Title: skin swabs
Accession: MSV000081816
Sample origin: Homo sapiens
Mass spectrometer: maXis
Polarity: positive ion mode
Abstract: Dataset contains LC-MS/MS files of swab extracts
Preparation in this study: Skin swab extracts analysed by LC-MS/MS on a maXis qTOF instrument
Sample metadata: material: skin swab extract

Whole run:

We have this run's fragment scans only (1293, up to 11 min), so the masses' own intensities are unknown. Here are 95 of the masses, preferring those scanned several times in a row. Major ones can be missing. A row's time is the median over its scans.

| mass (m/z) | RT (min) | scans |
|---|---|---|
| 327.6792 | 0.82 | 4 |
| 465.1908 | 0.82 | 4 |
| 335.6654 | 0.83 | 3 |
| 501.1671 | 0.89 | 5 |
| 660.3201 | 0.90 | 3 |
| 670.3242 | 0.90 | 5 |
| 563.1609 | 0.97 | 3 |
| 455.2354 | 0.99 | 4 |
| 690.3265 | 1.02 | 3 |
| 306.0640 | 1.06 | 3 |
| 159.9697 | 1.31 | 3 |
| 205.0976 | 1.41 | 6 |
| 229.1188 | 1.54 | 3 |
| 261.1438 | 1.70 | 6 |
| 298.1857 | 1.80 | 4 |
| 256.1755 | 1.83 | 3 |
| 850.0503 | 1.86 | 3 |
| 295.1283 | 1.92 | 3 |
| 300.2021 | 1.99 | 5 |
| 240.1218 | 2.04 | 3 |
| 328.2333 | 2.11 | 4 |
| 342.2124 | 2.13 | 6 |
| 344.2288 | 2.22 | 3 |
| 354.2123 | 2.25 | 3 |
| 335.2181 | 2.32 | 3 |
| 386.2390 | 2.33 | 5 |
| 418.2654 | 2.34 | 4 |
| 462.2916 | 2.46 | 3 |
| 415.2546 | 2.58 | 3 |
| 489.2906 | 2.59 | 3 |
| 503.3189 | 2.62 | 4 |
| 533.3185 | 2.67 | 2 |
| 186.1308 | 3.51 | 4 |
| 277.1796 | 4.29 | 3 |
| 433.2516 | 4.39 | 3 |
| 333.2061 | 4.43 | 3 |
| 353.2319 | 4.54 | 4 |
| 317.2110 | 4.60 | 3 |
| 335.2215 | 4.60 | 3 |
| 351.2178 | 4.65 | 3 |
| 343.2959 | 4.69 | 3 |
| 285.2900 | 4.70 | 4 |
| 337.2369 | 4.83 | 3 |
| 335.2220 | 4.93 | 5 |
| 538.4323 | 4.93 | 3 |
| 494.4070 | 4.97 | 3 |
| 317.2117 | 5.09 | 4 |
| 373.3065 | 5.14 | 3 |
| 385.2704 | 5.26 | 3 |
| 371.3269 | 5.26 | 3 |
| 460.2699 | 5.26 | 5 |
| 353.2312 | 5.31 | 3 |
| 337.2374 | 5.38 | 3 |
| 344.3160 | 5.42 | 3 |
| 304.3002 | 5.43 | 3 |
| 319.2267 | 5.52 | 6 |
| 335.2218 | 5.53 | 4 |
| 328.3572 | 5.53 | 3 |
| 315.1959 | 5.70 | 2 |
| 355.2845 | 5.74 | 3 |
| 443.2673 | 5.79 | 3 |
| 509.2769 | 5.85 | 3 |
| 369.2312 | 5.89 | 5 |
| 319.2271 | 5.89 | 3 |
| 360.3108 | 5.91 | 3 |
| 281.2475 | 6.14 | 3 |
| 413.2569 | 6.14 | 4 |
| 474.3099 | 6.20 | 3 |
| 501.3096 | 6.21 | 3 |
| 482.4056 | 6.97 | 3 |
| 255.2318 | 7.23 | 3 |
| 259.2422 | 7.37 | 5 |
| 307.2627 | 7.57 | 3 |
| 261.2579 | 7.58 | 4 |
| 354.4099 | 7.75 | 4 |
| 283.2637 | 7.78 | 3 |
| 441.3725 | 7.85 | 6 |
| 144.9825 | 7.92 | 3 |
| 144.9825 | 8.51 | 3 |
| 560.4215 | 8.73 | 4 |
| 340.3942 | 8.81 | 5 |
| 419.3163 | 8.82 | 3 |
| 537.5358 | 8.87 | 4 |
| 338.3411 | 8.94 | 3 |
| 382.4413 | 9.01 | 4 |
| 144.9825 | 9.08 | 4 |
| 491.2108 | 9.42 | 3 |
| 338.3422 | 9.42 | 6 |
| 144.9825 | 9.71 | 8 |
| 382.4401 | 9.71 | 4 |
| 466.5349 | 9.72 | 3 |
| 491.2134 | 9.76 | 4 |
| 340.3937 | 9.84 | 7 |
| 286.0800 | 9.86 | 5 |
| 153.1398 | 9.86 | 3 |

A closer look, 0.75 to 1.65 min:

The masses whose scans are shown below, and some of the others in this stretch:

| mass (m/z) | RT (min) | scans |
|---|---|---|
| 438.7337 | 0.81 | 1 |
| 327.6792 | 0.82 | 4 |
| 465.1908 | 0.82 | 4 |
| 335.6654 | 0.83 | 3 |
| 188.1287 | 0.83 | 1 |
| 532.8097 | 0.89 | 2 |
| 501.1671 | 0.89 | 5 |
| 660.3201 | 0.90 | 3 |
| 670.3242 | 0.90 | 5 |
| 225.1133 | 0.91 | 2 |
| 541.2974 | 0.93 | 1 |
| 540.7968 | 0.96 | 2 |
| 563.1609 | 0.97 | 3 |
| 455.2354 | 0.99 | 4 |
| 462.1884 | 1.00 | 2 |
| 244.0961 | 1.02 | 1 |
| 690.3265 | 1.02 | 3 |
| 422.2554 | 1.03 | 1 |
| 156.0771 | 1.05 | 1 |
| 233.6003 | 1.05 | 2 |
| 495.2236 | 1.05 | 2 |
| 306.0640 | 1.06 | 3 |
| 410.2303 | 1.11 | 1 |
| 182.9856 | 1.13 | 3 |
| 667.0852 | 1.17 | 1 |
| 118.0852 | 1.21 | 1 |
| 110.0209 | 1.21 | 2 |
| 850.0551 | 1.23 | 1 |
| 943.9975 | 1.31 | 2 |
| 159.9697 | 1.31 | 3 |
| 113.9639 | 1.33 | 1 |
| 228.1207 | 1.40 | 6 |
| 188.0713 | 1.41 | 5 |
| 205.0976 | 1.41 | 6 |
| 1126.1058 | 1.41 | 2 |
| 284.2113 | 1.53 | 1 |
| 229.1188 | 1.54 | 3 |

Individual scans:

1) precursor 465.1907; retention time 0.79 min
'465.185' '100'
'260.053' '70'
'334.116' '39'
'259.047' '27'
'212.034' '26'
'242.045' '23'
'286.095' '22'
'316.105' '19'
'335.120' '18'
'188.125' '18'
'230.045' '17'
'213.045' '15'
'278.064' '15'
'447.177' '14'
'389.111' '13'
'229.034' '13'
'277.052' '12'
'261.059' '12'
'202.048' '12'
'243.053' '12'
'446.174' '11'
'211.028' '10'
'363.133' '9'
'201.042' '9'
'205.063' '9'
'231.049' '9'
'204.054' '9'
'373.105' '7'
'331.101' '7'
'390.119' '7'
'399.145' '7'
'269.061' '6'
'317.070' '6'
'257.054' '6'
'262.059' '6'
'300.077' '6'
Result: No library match. Tentative formulas, best first: C21H30N4O6P+, score 0.28. Precursor loses H2O to 447.177.

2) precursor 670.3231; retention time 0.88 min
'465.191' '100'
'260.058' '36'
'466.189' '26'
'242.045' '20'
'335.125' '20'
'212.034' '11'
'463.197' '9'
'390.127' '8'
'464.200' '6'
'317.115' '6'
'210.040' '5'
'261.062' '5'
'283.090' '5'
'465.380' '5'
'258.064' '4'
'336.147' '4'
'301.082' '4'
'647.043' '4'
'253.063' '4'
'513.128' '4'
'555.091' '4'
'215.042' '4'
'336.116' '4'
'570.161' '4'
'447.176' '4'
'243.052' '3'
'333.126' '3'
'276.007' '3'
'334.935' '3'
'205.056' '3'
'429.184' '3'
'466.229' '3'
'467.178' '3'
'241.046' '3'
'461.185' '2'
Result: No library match. Tentative formulas, best first: C36H48NO11+, score 0.16.

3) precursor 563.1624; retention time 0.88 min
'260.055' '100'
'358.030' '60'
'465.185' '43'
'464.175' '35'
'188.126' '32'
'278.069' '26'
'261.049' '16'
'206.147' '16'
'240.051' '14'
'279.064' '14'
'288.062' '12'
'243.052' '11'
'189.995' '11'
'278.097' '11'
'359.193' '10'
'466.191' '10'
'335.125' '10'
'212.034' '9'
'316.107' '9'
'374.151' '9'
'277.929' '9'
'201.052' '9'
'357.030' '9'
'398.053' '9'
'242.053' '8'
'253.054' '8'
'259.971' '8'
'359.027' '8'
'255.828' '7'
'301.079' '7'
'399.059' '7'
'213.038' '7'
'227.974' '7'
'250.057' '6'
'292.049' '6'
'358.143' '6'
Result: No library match. Tentative formulas, best first: C22H32N2O13P+, score 0.09. Precursor loses H3PO4 to 465.185.

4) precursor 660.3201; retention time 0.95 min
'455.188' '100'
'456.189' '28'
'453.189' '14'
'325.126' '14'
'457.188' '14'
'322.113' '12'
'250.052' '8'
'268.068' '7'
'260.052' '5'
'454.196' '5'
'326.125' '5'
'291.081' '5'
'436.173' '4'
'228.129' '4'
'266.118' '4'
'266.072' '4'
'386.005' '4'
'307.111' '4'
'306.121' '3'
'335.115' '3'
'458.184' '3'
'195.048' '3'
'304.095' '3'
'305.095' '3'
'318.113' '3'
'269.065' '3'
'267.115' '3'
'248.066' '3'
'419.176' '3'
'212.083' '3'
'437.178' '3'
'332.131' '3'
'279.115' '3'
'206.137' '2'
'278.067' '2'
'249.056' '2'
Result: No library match. Tentative formulas, best first: C31H50NO14+, score 0.18.

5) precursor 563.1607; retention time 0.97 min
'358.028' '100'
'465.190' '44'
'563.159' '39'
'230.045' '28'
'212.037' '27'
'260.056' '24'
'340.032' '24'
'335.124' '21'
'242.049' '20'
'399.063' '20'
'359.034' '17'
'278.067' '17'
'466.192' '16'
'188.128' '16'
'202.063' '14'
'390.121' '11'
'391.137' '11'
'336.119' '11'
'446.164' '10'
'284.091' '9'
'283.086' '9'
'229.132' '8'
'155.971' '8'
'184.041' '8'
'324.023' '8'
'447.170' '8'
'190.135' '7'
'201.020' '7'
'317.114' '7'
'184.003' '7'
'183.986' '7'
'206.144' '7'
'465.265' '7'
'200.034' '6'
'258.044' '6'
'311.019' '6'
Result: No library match. Tentative formulas, best first: C22H32N2O13P+, score 0.09.

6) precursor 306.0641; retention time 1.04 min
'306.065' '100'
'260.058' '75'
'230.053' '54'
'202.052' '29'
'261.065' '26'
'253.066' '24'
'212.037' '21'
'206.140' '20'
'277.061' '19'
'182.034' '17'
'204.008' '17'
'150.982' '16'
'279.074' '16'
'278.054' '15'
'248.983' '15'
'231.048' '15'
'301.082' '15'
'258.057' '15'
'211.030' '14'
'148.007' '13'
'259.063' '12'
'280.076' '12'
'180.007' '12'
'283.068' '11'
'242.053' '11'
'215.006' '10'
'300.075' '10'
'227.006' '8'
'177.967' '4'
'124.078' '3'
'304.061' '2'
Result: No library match. No formula scored well. Precursor loses CH2O2 to 260.058.

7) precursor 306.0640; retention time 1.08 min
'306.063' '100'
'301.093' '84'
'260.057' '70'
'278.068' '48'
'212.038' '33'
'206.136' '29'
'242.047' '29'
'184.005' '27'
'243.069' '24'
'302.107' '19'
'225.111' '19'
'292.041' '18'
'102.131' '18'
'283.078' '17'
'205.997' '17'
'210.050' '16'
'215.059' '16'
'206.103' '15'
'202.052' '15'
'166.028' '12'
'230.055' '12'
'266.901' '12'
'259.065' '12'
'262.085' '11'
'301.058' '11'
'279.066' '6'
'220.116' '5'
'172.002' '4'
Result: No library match. No formula scored well. Precursor loses CO to 278.068, CH2O2 to 260.057, CH2O2 + H2O to 242.047.

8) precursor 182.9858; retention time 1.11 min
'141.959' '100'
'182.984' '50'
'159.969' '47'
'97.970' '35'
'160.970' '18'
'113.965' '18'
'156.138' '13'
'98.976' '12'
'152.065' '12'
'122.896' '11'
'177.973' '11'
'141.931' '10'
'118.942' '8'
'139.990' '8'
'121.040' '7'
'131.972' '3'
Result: Probably not a sample metabolite as such: iron adduct ion, FeC5H7N2O2+. (p = 0.70)

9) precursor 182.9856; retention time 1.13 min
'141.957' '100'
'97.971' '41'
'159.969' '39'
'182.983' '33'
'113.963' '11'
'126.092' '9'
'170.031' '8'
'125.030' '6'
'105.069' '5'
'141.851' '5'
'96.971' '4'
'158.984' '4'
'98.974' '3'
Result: Reads as inorganic or metal-containing ion. (p = 0.80)

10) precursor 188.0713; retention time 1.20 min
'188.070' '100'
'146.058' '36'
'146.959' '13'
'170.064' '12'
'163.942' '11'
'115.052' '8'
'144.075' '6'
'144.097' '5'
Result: Ion formula C11H10NO2+; adduct and structure open.

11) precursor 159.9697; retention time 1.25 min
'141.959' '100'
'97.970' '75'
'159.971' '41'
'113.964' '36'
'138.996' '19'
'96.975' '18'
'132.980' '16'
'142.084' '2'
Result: Tentative composition C4H2NO4S+. A better scan would help confirm this. (p = 0.80).
Peak assignments:
97.970 C3NOS+ (CH2O3 lost)
113.964 C3NO2S+ (CH2O2 lost)
141.959 C4NO3S+ (H2O lost)
159.971 precursor

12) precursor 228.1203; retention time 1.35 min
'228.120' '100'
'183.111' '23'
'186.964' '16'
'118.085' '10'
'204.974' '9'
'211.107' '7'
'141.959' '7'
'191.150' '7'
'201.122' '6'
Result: Ion formula C9H19NNaO4+; adduct and structure open. This ion alone may not settle the call.

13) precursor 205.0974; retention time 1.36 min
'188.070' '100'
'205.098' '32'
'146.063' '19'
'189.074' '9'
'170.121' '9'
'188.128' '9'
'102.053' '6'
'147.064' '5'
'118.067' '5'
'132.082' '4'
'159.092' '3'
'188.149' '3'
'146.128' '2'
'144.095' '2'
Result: [M+H]+ of C11H12N2O2, probably Tryptophan, NC(Cc1c[nH]c2ccccc12)C(=O)O. A better scan would help confirm this. (p = 0.72).
Peak assignments:
102.053 C4H8NO2+ (C7H5N lost)
188.070 C11H10NO2+ (NH3 lost)
205.098 precursor
Ranked candidates for C11H12N2O2 [M+H]+:
Tryptophan, NC(Cc1c[nH]c2ccccc12)C(=O)O, p=0.72
other, p=0.28

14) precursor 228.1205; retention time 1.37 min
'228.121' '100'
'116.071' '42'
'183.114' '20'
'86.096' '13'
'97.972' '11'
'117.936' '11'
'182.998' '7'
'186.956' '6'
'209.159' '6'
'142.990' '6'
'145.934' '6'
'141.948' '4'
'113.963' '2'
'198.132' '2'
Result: Ion formula C9H19NNaO4+; adduct and structure open. This ion alone may not settle the call.

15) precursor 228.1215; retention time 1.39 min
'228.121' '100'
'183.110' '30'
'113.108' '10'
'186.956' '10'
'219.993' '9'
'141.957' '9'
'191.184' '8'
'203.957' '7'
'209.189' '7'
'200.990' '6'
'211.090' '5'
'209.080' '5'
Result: Ion formula C9H19NNaO4+; adduct and structure open. This ion alone may not settle the call.

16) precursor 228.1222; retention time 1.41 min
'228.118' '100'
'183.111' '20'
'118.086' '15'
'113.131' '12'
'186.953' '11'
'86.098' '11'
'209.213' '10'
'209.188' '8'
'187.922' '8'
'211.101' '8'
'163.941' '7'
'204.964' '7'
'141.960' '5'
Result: Ion formula C9H19NNaO4+; adduct and structure open. This ion alone may not settle the call.

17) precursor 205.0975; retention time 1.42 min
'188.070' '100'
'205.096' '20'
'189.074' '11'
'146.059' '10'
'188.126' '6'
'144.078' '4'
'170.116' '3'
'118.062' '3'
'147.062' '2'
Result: [M+H]+ of C11H12N2O2, probably Tryptophan, NC(Cc1c[nH]c2ccccc12)C(=O)O. (p = 0.82).
Peak assignments:
146.059 C9H8NO+ (C2H5NO lost)
188.070 C11H10NO2+ (NH3 lost)
205.096 precursor
Ranked candidates for C11H12N2O2 [M+H]+:
Tryptophan, NC(Cc1c[nH]c2ccccc12)C(=O)O, p=0.82
other, p=0.18

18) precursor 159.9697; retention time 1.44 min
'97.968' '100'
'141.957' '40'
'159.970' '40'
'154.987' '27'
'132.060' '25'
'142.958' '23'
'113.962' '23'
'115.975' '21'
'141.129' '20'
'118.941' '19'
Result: Tentative composition C4H2NO4S+. A better scan would help confirm this.

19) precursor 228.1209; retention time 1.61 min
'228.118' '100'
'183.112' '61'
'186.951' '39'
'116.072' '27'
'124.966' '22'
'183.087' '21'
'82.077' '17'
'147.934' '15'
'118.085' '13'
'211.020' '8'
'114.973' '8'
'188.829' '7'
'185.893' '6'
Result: Tentative composition C9H19NNaO4+. This ion alone may not settle the call.

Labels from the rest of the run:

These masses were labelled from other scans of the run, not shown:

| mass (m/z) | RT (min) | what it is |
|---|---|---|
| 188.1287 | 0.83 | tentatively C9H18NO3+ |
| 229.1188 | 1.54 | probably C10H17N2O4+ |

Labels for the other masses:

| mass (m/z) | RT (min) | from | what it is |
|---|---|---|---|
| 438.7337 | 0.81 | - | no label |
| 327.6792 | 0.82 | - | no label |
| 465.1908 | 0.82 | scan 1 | no label |
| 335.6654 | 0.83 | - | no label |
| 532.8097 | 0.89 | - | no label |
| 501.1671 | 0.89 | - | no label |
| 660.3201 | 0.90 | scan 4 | no label |
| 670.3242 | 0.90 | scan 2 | no label |
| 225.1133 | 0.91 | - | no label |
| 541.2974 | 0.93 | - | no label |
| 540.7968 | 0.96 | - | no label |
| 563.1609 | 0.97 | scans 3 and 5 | no label |
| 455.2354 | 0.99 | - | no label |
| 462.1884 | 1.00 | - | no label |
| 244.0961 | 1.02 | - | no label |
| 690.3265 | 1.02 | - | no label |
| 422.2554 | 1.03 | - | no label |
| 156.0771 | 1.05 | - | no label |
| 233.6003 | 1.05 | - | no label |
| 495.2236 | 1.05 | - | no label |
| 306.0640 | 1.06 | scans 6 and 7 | no label |
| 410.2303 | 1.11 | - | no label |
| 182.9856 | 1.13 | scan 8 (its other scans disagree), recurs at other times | probably an iron adduct ion (perhaps background, or a peak's tail) |
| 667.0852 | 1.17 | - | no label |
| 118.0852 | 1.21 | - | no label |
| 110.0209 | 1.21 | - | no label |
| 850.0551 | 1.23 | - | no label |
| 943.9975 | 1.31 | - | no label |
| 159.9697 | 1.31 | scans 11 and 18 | tentatively C4H2NO4S+ |
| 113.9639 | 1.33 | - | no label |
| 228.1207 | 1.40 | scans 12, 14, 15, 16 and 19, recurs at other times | probably C9H19NNaO4+ (perhaps background, or a peak's tail) |
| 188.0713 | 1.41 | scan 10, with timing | probably [M+H-NH3]+ of the molecule that gives 205.0976 (likely Tryptophan) |
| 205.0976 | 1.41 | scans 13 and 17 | likely Tryptophan, C11H12N2O2 [M+H]+ |
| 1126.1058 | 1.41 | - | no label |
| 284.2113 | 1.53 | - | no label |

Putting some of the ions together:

- At 1.41 min, 2 masses probably come from one molecule, likely Tryptophan (C11H12N2O2): 205.0976 [M+H]+ and 188.0713 [M+H-NH3]+.